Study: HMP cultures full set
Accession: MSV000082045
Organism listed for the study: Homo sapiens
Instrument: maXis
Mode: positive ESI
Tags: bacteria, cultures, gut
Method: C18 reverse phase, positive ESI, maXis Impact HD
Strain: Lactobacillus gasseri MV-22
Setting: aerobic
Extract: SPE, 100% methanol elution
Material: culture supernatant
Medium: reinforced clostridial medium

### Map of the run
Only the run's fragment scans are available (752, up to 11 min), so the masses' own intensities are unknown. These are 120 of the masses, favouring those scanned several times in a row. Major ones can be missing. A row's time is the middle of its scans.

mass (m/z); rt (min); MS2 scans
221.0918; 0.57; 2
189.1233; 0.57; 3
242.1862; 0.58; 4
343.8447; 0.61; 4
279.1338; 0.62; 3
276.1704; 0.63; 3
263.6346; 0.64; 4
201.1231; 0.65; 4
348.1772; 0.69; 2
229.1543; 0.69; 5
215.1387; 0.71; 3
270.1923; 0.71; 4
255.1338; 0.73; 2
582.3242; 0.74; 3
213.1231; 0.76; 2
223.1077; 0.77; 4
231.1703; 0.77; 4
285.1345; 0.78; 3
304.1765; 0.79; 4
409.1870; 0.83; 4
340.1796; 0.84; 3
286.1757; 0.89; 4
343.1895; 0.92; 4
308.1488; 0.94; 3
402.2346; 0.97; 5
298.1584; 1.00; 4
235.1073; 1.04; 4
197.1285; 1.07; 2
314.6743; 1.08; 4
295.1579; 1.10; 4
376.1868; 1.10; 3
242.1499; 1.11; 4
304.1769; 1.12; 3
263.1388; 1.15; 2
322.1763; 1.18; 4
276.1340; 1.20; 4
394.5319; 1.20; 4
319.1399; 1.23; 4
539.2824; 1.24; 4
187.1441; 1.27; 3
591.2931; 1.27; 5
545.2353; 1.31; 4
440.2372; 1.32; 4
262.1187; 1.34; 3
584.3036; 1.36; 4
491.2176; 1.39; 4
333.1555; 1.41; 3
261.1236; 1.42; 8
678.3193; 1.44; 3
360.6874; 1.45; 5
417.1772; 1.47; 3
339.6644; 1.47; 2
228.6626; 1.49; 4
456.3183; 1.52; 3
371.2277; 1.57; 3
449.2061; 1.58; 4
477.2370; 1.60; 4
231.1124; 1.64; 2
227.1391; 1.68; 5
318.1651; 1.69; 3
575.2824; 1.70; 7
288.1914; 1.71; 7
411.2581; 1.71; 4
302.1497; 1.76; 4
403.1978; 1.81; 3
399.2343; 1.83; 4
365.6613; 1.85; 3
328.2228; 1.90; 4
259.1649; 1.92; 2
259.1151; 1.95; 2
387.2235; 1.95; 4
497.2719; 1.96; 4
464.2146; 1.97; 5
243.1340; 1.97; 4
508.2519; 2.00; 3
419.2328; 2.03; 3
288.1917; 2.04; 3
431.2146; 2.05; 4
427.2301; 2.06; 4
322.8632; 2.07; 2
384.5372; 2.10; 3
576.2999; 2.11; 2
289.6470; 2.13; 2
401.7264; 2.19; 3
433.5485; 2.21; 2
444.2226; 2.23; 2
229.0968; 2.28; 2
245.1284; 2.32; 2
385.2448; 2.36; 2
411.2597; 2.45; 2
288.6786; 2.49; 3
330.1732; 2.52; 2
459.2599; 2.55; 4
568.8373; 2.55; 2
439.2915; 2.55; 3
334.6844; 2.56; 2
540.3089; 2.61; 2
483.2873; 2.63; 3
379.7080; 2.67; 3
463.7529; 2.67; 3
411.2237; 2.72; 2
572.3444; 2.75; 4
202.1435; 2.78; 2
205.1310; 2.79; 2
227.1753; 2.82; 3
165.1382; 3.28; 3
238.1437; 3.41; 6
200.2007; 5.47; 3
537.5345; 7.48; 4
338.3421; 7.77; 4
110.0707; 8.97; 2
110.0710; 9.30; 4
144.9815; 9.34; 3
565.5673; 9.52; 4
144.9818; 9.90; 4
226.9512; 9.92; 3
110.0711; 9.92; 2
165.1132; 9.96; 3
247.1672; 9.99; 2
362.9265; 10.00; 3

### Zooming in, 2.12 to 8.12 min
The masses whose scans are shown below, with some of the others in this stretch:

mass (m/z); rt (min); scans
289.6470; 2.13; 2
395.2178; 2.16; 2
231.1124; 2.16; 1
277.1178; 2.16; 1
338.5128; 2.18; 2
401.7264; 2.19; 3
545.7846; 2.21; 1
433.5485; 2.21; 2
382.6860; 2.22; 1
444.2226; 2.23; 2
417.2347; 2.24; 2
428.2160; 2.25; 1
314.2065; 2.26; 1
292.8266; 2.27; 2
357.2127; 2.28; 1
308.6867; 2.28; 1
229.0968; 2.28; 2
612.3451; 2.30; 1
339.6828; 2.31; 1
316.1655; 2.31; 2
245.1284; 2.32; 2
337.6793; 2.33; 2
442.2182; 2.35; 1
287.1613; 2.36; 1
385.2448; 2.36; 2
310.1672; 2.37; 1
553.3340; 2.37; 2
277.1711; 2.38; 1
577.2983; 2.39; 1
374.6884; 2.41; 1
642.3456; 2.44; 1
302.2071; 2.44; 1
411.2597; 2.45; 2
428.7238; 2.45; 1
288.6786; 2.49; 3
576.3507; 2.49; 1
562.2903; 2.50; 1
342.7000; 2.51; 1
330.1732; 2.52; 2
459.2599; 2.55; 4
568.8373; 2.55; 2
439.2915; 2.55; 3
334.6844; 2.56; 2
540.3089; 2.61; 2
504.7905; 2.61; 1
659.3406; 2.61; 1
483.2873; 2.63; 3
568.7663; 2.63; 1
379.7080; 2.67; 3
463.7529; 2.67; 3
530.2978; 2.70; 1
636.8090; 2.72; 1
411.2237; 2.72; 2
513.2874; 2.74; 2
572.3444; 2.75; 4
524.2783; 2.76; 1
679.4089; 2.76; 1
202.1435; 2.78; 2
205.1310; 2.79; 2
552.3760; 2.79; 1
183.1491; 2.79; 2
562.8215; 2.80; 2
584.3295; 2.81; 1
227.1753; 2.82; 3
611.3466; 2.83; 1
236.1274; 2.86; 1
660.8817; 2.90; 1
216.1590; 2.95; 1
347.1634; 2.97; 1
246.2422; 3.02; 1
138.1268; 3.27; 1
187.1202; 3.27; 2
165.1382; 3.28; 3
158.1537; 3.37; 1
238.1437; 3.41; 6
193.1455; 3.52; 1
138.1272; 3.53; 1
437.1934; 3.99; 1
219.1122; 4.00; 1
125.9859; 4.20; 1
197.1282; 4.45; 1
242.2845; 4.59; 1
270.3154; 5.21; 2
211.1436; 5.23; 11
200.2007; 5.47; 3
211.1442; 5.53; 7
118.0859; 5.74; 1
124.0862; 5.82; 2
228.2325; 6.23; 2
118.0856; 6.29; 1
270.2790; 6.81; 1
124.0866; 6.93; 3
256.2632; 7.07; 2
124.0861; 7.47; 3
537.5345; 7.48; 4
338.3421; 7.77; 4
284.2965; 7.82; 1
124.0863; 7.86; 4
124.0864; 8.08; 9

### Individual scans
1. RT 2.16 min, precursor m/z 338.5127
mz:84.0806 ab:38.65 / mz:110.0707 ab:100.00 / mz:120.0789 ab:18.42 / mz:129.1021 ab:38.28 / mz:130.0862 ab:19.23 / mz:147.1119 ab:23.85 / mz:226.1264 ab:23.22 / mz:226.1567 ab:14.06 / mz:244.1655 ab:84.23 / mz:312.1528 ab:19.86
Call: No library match. No confident formula. Small ions: 84.0806 C5H10N+. Commonly read as 84.0806 (lysine or pipecolate immonium), though other structures fit.

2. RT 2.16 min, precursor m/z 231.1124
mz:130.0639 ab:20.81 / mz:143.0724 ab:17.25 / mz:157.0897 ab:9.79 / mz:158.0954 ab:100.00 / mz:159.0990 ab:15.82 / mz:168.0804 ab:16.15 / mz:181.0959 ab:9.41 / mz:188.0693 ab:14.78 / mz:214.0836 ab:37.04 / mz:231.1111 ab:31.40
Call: [M+H]+ of C13H14N2O2, probably Tetrahydroharman-3-carboxylic acid, CC1NC(C(=O)O)Cc2c1[nH]c1ccccc21. Estimated probability 0.83. Likely class: Harmala alkaloids.
Assigned peaks:
  130.0639 C9H8N+ indolylmethyl (quinolinium)
  143.0724 C10H9N+•
  158.0954 C11H12N+
  168.0804 C12H10N+
  181.0959 C9H13N2O2+
  188.0693 C11H10NO2+
  231.1111 C13H15N2O2+ (precursor)
Ranked candidates for C13H14N2O2 [M+H]+:
  0.83 Tetrahydroharman-3-carboxylic acid, CC1NC(C(=O)O)Cc2c1[nH]c1ccccc21
  0.17 other

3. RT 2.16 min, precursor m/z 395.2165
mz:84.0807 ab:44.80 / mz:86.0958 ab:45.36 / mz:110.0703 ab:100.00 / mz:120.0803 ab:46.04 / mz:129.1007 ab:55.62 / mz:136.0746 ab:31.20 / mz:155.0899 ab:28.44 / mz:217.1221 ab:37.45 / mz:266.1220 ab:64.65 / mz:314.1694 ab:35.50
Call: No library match. No confident formula. Small ions: 86.0958 C5H12N+, 84.0807 C5H10N+. Commonly read as 86.0958 (leucine or isoleucine immonium), 84.0807 (lysine or pipecolate immonium), though other structures fit.

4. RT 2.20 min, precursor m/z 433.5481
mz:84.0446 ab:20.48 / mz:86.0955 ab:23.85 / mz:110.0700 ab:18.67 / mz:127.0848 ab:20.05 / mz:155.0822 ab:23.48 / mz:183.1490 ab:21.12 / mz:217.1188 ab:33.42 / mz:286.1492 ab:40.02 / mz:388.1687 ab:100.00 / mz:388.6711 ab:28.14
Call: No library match. No confident formula. Small ions: 86.0955 C5H12N+, 84.0446 C4H6NO+. Commonly read as 86.0955 (leucine or isoleucine immonium), 84.0446 (glutamate or glutamine fragment), though other structures fit.

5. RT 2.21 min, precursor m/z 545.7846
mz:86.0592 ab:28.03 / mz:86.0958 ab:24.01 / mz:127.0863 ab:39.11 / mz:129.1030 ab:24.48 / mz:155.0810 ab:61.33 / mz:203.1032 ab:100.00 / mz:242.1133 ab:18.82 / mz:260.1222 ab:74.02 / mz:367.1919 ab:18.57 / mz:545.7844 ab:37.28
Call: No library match. No confident formula. Small ions: 86.0958 C5H12N+, 86.0592 C4H8NO+. Commonly read as 86.0958 (leucine or isoleucine immonium), though other structures fit.

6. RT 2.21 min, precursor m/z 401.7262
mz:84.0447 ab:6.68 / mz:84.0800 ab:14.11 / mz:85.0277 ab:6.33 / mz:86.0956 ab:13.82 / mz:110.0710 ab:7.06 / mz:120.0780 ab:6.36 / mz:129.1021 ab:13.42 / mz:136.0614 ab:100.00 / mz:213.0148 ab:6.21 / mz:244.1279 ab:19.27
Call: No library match. No confident formula. Small ions: 86.0956 C5H12N+, 85.0277 C4H5O2+, 84.0800 C5H10N+, 84.0447 C4H6NO+.

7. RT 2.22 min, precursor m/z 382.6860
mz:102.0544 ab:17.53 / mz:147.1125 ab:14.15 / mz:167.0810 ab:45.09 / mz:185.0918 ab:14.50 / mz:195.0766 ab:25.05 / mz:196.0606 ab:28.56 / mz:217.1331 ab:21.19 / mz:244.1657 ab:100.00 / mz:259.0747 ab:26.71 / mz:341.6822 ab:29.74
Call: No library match. No confident formula. Small ions: 102.0544 C4H8NO2+.

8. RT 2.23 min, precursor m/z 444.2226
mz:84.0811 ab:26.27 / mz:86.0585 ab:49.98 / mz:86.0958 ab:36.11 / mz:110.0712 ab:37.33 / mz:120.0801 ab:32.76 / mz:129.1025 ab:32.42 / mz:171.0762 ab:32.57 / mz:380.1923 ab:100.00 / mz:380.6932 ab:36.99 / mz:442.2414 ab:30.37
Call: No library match. No confident formula. Small ions: 86.0958 C5H12N+, 86.0585 C4H8NO+, 84.0811 C5H10N+. Commonly read as 86.0958 (leucine or isoleucine immonium), 84.0811 (lysine or pipecolate immonium), though other structures fit.

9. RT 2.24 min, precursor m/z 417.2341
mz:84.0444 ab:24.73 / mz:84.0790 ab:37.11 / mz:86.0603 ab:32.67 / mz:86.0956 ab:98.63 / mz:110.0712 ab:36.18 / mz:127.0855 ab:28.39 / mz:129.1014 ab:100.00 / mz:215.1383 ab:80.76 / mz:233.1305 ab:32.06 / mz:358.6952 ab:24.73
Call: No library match. No confident formula. Small ions: 86.0956 C5H12N+, 86.0603 C4H8NO+, 84.0444 C4H6NO+. Commonly read as 86.0956 (leucine or isoleucine immonium), 84.0444 (glutamate or glutamine fragment), though other structures fit.

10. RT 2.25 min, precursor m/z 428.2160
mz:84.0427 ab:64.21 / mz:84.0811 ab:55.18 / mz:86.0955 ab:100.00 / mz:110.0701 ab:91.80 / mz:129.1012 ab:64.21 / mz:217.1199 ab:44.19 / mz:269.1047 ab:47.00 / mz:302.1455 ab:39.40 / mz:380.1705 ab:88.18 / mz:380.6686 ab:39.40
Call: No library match. No confident formula. Small ions: 86.0955 C5H12N+, 84.0811 C5H10N+. Commonly read as 86.0955 (leucine or isoleucine immonium), 84.0811 (lysine or pipecolate immonium), though other structures fit.

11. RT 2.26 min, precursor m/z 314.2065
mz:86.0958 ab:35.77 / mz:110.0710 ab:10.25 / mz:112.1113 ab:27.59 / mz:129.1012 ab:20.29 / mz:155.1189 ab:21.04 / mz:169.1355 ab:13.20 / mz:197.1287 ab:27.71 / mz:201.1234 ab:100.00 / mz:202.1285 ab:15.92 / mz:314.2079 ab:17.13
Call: Composition C15H28N3O4+; not identified further. Estimated probability 0.94. Likely class: Carboxylic acids and derivatives. A better scan would help confirm this.
Assigned peaks:
  86.0958 C5H12N+
  110.0710 C5H8N3+
  112.1113 C7H14N+
  197.1287 C10H17N2O2+
  201.1234 C9H17N2O3+
  314.2079 C15H28N3O4+ (precursor)

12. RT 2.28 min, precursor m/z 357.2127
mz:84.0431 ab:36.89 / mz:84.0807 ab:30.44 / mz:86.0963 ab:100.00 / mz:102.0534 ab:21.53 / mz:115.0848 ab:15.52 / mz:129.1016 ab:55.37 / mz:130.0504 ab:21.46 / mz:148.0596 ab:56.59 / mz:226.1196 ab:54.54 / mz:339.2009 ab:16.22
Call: C16H29N4O5+; most likely C16H28N4O5 as [M+H]+. No structure assigned. Estimated probability 0.84.
Assigned peaks:
  84.0431 C4H6NO+
  84.0807 C5H10N+
  86.0963 C5H12N+
  130.0504 C5H8NO3+
  148.0596 C5H10NO4+
  339.2009 C16H27N4O4+

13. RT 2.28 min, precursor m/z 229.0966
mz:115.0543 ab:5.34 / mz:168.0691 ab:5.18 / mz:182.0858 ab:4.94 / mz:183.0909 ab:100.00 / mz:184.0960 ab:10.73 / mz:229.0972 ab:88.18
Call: [M+H]+ of C13H12N2O2, probably CC1=NC(C(=O)O)Cc2c1[nH]c1ccccc21. Estimated probability 0.72.
Assigned peaks:
  115.0543 C9H7+
  183.0909 C12H11N2+
  229.0972 C13H13N2O2+ (precursor)
Ranked candidates for C13H12N2O2 [M+H]+:
  0.72 CC1=NC(C(=O)O)Cc2c1[nH]c1ccccc21
  0.28 other

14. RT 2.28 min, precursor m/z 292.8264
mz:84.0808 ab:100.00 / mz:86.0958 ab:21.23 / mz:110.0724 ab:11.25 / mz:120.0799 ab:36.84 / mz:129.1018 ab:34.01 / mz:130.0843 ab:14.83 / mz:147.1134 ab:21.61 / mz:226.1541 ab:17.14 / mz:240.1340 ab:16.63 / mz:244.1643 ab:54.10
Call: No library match. No confident formula. Small ions: 86.0958 C5H12N+, 84.0808 C5H10N+. Commonly read as 86.0958 (leucine or isoleucine immonium), 84.0808 (lysine or pipecolate immonium), though other structures fit.

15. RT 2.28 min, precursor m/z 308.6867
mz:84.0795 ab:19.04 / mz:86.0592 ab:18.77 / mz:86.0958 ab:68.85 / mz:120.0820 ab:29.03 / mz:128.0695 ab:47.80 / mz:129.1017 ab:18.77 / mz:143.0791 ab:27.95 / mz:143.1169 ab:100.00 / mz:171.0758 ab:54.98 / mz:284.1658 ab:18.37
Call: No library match. No confident formula. Small ions: 86.0958 C5H12N+, 86.0592 C4H8NO+, 84.0795 C5H10N+. Commonly read as 86.0958 (leucine or isoleucine immonium), 84.0795 (lysine or pipecolate immonium), though other structures fit.

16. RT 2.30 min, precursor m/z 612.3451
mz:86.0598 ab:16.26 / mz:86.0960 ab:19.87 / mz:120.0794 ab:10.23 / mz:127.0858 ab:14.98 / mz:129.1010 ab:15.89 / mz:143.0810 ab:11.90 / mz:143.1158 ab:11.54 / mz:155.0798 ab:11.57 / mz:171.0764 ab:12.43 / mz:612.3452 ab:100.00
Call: C26H46N9O8+; most likely C26H45N9O8 as [M+H]+. No structure assigned. A better scan would help confirm this. Estimated probability 0.89.
Assigned peaks:
  86.0598 C4H8NO+
  86.0960 C5H12N+
  127.0858 C6H11N2O+
  143.0810 C6H11N2O2+
  171.0764 C7H11N2O3+
  612.3452 C26H46N9O8+ (precursor)

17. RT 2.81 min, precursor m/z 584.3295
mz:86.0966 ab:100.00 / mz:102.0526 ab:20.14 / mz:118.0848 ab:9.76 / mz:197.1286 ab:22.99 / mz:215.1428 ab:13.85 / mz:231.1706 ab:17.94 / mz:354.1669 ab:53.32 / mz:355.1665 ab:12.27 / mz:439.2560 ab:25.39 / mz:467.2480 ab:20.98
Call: C27H46N5O9+; most likely C27H45N5O9 as [M+H]+. No structure assigned. Estimated probability 0.86. Likely class: Polypeptides.
Assigned peaks:
  86.0966 C5H12N+
  197.1286 C10H17N2O2+
  215.1428 C15H19O+
  231.1706 C11H23N2O3+
  354.1669 C16H24N3O6+
  467.2480 C22H35N4O7+

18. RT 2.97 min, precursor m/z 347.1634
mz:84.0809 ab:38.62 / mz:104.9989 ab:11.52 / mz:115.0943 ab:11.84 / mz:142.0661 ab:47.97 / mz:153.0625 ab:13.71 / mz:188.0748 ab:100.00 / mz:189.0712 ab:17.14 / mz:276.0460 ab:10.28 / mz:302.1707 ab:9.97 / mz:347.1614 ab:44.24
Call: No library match. No confident formula. Small ions: 84.0809 C5H10N+. Commonly read as 84.0809 (lysine or pipecolate immonium), though other structures fit.

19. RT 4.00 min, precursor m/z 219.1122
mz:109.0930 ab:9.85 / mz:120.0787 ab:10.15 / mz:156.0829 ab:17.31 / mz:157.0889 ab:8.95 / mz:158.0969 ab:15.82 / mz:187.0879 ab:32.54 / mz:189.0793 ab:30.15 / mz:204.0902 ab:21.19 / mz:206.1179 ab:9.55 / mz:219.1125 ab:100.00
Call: C12H15N2O2+; most likely C12H14N2O2 as [M+H]+. No structure assigned.

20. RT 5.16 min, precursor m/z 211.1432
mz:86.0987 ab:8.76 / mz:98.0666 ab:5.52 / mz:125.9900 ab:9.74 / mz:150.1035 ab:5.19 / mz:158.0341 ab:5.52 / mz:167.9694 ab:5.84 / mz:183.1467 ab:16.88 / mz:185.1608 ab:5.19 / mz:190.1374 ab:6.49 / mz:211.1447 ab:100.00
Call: C11H19N2O2+; most likely C11H18N2O2 as [M+H]+. No structure assigned.

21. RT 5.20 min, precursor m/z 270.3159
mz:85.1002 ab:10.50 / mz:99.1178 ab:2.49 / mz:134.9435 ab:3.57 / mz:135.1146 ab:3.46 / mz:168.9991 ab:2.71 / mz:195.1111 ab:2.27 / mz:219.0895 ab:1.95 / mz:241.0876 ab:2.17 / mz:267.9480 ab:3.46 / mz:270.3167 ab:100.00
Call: Composition C18H40N+; not identified further.

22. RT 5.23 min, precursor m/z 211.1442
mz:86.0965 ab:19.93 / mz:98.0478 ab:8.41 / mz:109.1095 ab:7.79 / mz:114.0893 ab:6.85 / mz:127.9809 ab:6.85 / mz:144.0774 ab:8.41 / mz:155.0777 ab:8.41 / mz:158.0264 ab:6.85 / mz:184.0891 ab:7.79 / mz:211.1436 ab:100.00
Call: C11H19N2O2+; most likely C11H18N2O2 as [M+H]+. No structure assigned.

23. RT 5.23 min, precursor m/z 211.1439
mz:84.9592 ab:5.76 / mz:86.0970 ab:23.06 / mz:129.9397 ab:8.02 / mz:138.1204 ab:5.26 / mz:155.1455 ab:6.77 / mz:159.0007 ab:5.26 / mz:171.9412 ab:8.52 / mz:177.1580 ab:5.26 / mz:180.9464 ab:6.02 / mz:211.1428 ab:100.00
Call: C11H19N2O2+; most likely C11H18N2O2 as [M+H]+. No structure assigned.

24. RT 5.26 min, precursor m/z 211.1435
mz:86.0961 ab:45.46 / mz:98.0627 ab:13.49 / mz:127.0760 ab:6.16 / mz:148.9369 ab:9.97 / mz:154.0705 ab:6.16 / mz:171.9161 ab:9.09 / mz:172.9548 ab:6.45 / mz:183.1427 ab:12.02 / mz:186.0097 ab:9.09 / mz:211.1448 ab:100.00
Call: C11H19N2O2+; most likely C11H18N2O2 as [M+H]+. No structure assigned.

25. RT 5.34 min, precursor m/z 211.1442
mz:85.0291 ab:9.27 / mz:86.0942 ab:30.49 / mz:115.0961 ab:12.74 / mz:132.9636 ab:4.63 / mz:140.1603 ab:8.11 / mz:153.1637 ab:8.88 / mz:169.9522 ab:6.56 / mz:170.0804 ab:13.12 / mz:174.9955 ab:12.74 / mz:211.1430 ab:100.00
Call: Ion formula probably C11H19N2O2+.

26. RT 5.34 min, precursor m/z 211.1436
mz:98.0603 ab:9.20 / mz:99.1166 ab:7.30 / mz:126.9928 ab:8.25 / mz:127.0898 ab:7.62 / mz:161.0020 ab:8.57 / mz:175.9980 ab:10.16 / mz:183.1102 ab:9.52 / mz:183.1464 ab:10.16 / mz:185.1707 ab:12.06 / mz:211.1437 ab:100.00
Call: Ion formula probably C11H19N2O2+.

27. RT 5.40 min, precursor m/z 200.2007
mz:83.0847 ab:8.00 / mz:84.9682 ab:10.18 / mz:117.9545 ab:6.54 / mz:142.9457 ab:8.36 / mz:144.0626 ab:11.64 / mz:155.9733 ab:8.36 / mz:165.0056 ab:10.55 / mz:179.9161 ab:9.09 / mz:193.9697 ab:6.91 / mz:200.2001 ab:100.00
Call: Composition C12H26NO+; not identified further. A better scan would help confirm this.

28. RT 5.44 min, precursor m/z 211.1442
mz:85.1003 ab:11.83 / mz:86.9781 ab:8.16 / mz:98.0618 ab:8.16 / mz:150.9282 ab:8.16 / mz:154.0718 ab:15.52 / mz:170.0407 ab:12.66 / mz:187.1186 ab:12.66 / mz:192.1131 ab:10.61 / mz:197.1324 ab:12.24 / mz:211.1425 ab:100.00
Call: C11H19N2O2+; most likely C11H18N2O2 as [M+H]+. No structure assigned.

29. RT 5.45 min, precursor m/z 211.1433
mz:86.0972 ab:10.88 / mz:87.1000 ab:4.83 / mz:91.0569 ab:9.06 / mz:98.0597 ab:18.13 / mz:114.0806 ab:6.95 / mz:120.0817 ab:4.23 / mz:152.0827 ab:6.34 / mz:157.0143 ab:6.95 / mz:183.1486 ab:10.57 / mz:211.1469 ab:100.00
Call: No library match. Formula candidates: C11H19N2O2+, score 0.32. Losses from the precursor: CO to 183.1486. Small ions: 86.0972 C5H12N+. Commonly read as 86.0972 (leucine or isoleucine immonium), though other structures fit.

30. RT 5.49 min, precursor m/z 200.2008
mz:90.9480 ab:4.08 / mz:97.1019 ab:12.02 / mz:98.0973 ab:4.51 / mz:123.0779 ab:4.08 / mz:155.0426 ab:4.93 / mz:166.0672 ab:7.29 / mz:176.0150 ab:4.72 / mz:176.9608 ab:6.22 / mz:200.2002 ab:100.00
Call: C12H26NO+; most likely C12H25NO as [M+H]+. No structure assigned.

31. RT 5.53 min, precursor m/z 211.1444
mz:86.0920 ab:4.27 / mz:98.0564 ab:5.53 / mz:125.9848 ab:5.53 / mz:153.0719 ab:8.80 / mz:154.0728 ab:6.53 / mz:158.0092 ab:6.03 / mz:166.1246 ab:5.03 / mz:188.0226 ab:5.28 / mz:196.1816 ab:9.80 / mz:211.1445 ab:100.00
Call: Composition C11H19N2O2+; not identified further. A better scan would help confirm this.

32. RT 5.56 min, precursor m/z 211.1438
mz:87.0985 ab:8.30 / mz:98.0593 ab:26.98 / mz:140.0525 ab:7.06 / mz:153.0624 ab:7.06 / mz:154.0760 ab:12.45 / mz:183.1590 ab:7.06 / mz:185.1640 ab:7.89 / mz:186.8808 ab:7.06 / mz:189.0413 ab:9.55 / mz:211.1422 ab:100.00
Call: [M+H]+ of C11H18N2O2; a weak lead is Cyclo(proline-leucine), CC(C)CC1NC(=O)C2CCCN2C1=O or something close to it.

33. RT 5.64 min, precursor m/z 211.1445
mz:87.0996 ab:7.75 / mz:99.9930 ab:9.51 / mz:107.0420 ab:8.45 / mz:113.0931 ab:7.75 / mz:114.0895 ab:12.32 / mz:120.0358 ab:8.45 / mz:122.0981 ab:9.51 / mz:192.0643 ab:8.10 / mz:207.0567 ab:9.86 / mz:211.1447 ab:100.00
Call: Composition C11H19N2O2+; not identified further. A better scan would help confirm this.

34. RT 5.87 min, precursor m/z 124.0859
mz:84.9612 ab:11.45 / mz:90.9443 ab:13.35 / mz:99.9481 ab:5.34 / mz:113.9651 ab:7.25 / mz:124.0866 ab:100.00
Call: Composition C6H10N3+; not identified further. A better scan would help confirm this.

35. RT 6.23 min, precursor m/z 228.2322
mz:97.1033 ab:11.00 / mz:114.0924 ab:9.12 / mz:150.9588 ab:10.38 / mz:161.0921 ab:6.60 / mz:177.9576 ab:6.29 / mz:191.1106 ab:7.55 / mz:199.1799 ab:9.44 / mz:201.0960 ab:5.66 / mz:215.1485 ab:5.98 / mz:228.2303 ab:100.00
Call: Ion formula probably C14H30NO+.

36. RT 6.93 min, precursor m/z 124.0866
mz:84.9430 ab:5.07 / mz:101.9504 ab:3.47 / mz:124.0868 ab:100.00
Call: Composition C6H10N3+; not identified further. A better scan would help confirm this.

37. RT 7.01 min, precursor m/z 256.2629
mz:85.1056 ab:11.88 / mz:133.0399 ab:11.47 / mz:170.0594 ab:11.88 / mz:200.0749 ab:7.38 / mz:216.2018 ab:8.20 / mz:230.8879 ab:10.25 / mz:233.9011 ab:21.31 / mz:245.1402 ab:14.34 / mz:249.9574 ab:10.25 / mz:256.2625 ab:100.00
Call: Ion formula probably C16H34NO+. A better scan would help confirm this.

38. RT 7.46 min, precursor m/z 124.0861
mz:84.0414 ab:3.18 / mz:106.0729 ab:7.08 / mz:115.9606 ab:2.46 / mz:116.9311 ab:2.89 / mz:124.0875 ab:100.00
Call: Ion formula probably C6H10N3+.

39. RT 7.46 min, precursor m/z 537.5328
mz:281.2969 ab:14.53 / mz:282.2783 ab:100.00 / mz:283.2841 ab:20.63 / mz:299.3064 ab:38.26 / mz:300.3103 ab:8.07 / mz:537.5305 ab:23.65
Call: [M+H]+ of C34H68N2O2; a weak lead is N-[2-(hexadecanoylamino)ethyl]hexadecanamide, CCCCCCCCCCCCCCCC(=O)NCCNC(=O)CCCCCCCCCCCCCCC or something close to it. Estimated probability 0.67. Likely class: Fatty Acyls.
Assigned peaks:
  282.2783 C18H36NO+
  299.3064 C18H39N2O+
  537.5305 C34H69N2O2+ (precursor)

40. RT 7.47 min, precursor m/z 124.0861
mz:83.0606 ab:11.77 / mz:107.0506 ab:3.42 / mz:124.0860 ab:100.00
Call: Ion formula probably C6H10N3+. A better scan would help confirm this. Estimated probability 0.87.
Assigned peaks:
  83.0606 C4H7N2+
  124.0860 C6H10N3+ (precursor)

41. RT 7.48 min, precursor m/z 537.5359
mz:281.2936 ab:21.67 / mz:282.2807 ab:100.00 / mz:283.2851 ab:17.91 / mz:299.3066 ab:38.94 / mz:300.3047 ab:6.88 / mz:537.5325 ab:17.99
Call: Composition C34H69N2O2+; not identified further.

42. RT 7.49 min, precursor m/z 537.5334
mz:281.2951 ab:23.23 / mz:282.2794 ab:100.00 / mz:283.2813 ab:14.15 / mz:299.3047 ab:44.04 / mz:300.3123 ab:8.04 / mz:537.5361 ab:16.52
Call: [M+H]+ of C34H68N2O2; a weak lead is N-[2-(hexadecanoylamino)ethyl]hexadecanamide, CCCCCCCCCCCCCCCC(=O)NCCNC(=O)CCCCCCCCCCCCCCC or something close to it. Estimated probability 0.68. Likely class: Fatty Acyls.
Assigned peaks:
  281.2951 C18H37N2+
  282.2794 C18H36NO+
  299.3047 C18H39N2O+
  537.5361 C34H69N2O2+ (precursor)

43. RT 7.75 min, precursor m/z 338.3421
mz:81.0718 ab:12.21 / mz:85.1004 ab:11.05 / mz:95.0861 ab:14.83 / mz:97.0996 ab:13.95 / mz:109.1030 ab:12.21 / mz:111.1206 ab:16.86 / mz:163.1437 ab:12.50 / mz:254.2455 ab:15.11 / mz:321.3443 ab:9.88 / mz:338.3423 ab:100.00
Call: Composition C22H44NO+; not identified further.

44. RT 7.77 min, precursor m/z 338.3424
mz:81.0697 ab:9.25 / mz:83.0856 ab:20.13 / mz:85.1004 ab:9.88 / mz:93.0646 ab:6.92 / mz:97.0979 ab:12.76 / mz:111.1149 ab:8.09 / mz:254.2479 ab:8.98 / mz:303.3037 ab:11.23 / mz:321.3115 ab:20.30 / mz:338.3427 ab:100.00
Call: Probably FA 22:1 amide, C22H43NO, as [M+H]+.

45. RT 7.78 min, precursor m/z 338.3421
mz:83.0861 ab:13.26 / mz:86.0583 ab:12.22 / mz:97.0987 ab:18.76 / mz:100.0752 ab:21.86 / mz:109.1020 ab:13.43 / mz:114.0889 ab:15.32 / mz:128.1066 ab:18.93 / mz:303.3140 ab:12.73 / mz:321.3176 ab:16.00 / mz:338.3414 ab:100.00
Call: A weak lead: FA 22:1 amide, C22H43NO, [M+H]+.

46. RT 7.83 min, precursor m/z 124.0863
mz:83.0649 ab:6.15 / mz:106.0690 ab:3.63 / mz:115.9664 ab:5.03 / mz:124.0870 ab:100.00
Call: Ion formula probably C6H10N3+.

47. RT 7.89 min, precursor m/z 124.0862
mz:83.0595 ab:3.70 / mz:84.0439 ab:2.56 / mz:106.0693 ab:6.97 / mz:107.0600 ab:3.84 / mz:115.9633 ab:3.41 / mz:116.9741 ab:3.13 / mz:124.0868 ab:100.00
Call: Composition C6H10N3+; not identified further. A better scan would help confirm this.

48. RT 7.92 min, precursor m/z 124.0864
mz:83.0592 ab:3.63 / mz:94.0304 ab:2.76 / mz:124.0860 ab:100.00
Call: Composition C6H10N3+; not identified further. A better scan would help confirm this. Estimated probability 0.98.
Assigned peaks:
  83.0592 C4H7N2+
  124.0860 C6H10N3+ (precursor)

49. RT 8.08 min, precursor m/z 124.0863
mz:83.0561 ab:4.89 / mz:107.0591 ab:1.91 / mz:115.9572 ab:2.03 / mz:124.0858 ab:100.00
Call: Composition C6H10N3+; not identified further. A better scan would help confirm this.

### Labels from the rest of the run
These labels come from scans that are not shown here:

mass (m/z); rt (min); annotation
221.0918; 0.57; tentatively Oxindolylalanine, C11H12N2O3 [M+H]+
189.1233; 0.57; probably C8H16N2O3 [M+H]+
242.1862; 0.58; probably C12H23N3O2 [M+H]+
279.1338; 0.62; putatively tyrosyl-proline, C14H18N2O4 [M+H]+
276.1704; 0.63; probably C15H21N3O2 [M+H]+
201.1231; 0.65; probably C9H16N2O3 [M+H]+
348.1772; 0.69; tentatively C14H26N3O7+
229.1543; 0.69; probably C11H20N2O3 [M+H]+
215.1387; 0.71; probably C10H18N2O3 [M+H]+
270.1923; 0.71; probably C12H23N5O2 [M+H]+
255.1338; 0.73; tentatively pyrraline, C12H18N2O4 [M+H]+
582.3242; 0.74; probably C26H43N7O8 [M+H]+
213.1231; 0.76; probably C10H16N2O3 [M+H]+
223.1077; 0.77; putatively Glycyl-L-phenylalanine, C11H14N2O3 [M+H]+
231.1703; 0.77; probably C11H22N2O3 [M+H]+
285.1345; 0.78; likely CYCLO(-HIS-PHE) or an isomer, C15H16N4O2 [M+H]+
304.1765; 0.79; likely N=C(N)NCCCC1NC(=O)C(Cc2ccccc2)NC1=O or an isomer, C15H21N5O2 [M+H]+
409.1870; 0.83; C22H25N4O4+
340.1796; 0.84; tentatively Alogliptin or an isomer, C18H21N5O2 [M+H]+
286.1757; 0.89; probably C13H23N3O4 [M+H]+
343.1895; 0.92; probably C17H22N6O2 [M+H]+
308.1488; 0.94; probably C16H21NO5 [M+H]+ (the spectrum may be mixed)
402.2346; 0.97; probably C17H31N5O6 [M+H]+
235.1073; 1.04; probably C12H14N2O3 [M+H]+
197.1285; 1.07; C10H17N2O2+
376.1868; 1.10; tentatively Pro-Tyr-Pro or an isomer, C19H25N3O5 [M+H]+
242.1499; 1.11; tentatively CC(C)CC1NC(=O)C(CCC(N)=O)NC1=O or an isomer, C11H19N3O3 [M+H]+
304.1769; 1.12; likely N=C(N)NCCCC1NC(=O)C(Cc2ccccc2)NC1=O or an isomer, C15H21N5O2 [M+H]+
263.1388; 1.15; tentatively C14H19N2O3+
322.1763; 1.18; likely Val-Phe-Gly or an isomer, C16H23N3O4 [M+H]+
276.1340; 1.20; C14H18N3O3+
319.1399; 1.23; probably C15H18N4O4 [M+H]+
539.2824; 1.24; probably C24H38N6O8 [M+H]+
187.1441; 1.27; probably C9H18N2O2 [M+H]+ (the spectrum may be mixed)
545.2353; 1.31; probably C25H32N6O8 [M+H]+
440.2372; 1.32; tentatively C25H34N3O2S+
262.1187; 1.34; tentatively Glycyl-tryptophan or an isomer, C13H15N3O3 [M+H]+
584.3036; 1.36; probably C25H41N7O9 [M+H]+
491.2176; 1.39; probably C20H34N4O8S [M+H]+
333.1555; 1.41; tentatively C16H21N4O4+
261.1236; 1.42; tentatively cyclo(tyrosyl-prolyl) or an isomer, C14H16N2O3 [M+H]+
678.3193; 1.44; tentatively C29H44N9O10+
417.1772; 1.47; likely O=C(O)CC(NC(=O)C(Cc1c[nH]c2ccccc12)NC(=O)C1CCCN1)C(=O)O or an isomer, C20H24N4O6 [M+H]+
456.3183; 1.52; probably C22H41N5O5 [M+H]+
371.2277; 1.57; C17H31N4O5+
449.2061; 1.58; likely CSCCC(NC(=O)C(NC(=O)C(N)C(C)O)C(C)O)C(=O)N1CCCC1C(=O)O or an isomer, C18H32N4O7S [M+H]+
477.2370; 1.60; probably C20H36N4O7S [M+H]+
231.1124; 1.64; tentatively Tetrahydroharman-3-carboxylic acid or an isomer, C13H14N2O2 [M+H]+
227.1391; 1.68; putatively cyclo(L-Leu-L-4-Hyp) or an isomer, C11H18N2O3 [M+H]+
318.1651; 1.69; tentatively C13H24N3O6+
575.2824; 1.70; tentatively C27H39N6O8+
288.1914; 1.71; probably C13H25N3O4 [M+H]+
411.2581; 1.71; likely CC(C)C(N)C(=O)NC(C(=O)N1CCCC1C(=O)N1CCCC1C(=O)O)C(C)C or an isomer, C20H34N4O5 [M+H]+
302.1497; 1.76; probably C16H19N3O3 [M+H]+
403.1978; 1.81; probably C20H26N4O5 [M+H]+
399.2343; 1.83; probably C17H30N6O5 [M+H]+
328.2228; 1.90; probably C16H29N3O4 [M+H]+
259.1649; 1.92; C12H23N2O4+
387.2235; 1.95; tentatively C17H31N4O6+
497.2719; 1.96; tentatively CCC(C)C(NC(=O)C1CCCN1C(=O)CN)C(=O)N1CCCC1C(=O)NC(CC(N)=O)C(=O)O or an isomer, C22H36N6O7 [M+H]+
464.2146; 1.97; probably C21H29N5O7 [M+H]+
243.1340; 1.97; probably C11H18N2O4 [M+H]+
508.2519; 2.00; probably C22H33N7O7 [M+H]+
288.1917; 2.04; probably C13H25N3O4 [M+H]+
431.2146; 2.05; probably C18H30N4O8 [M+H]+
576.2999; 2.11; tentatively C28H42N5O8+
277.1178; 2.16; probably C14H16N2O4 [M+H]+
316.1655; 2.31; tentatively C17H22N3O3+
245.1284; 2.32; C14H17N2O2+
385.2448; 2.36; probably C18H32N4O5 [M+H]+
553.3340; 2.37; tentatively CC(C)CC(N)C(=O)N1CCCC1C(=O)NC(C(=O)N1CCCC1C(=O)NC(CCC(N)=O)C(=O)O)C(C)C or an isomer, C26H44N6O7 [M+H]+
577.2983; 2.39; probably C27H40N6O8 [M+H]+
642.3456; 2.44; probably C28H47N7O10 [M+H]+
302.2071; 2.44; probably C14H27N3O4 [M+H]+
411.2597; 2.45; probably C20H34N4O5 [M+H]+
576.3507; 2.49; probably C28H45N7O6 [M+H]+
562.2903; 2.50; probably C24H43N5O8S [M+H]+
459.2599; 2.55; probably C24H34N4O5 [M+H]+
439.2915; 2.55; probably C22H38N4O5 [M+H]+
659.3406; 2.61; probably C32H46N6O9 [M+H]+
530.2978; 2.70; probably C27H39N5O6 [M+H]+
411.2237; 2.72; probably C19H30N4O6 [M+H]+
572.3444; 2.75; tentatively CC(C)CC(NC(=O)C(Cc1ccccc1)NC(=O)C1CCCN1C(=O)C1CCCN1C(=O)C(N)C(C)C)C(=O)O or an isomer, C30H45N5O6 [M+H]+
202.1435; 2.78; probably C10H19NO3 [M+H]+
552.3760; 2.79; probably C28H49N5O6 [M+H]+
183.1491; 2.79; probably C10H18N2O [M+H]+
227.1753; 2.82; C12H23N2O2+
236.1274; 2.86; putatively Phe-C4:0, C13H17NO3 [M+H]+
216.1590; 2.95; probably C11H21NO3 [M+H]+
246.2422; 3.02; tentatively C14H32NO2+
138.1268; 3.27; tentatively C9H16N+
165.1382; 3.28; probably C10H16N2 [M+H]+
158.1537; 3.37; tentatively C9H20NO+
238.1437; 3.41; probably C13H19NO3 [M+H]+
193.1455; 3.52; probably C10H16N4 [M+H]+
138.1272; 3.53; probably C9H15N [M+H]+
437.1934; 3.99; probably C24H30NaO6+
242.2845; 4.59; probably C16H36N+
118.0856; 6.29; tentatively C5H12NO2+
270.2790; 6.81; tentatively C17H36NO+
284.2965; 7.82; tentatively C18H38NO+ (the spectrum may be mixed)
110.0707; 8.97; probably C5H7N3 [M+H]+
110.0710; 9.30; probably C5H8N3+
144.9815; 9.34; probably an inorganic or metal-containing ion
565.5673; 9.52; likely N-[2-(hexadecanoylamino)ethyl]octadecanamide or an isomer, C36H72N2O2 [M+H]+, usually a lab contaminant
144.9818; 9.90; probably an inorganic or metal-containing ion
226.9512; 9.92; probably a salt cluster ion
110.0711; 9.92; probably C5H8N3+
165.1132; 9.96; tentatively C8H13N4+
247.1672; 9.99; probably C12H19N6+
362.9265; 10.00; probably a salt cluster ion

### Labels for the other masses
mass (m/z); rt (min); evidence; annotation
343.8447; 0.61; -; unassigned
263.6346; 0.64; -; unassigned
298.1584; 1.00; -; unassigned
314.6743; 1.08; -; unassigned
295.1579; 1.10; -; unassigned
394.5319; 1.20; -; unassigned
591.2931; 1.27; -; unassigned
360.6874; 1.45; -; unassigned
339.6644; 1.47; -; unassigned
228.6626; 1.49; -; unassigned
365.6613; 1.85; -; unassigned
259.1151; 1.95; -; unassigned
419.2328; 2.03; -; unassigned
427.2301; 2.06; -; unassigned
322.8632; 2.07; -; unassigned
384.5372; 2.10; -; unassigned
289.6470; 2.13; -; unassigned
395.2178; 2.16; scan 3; unassigned
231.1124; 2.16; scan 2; likely Tetrahydroharman-3-carboxylic acid, C13H14N2O2 [M+H]+
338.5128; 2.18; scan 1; unassigned
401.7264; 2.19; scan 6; unassigned
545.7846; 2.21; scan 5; unassigned
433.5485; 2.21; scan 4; unassigned
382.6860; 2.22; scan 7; unassigned
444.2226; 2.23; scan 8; unassigned
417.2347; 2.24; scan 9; unassigned
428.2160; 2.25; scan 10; unassigned
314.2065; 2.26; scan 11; probably C15H28N3O4+
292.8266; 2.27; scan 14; unassigned
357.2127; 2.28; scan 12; probably C16H28N4O5 [M+H]+
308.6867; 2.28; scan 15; unassigned
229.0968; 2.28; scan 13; likely CC1=NC(C(=O)O)Cc2c1[nH]c1ccccc21, C13H12N2O2 [M+H]+
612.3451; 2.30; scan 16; probably C26H45N9O8 [M+H]+
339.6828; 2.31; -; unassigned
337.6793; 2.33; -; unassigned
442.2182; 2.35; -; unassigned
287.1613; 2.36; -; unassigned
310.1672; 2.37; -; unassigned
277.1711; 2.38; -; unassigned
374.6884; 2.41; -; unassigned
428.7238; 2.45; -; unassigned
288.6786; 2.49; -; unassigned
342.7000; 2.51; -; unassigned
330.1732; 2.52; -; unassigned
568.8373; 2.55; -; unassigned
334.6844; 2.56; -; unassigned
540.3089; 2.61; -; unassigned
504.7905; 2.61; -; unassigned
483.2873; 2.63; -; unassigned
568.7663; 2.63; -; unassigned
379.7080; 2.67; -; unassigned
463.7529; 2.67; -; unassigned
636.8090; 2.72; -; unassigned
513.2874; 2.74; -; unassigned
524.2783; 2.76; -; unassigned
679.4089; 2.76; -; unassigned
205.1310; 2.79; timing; probably [M+Na]+ of the molecule that gives 183.1491 (C10H18N2O)
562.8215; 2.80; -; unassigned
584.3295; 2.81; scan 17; probably C27H45N5O9 [M+H]+
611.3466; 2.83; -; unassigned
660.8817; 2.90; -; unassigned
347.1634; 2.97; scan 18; unassigned
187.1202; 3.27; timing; probably [M+Na]+ of the molecule that gives 165.1382 (C10H16N2)
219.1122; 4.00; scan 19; probably C12H14N2O2 [M+H]+
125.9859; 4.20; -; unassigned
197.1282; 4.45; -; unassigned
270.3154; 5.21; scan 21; probably C18H40N+
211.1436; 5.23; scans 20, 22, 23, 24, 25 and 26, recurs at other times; probably C11H18N2O2 [M+H]+ (perhaps background, or a peak's tail)
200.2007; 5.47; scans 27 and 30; probably C12H25NO [M+H]+
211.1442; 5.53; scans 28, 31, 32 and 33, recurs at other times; tentatively Cyclo(proline-leucine) or an isomer, C11H18N2O2 [M+H]+ (perhaps background, or a peak's tail)
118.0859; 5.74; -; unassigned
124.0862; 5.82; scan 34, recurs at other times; probably C6H10N3+ (perhaps background, or a peak's tail)
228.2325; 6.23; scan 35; tentatively C14H30NO+
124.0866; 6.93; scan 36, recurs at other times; probably C6H10N3+ (perhaps background, or a peak's tail)
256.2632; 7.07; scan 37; tentatively C16H34NO+
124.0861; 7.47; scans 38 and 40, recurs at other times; tentatively C6H10N3+ (perhaps background, or a peak's tail)
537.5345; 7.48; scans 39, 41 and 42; tentatively N-[2-(hexadecanoylamino)ethyl]hexadecanamide or an isomer, C34H68N2O2 [M+H]+, usually a lab contaminant
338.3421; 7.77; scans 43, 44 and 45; likely FA 22:1 amide, C22H43NO [M+H]+, usually a lab contaminant
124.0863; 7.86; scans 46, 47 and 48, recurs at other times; tentatively C6H10N3+ (perhaps background, or a peak's tail)
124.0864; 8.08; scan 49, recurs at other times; probably C6H10N3+ (perhaps background, or a peak's tail)

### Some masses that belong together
- At 2.79 min, 2 masses probably come from one molecule, C10H18N2O: 183.1491 [M+H]+ and 205.1310 [M+Na]+.
- At 3.28 min, 2 masses probably come from one molecule, C10H16N2: 165.1382 [M+H]+ and 187.1202 [M+Na]+.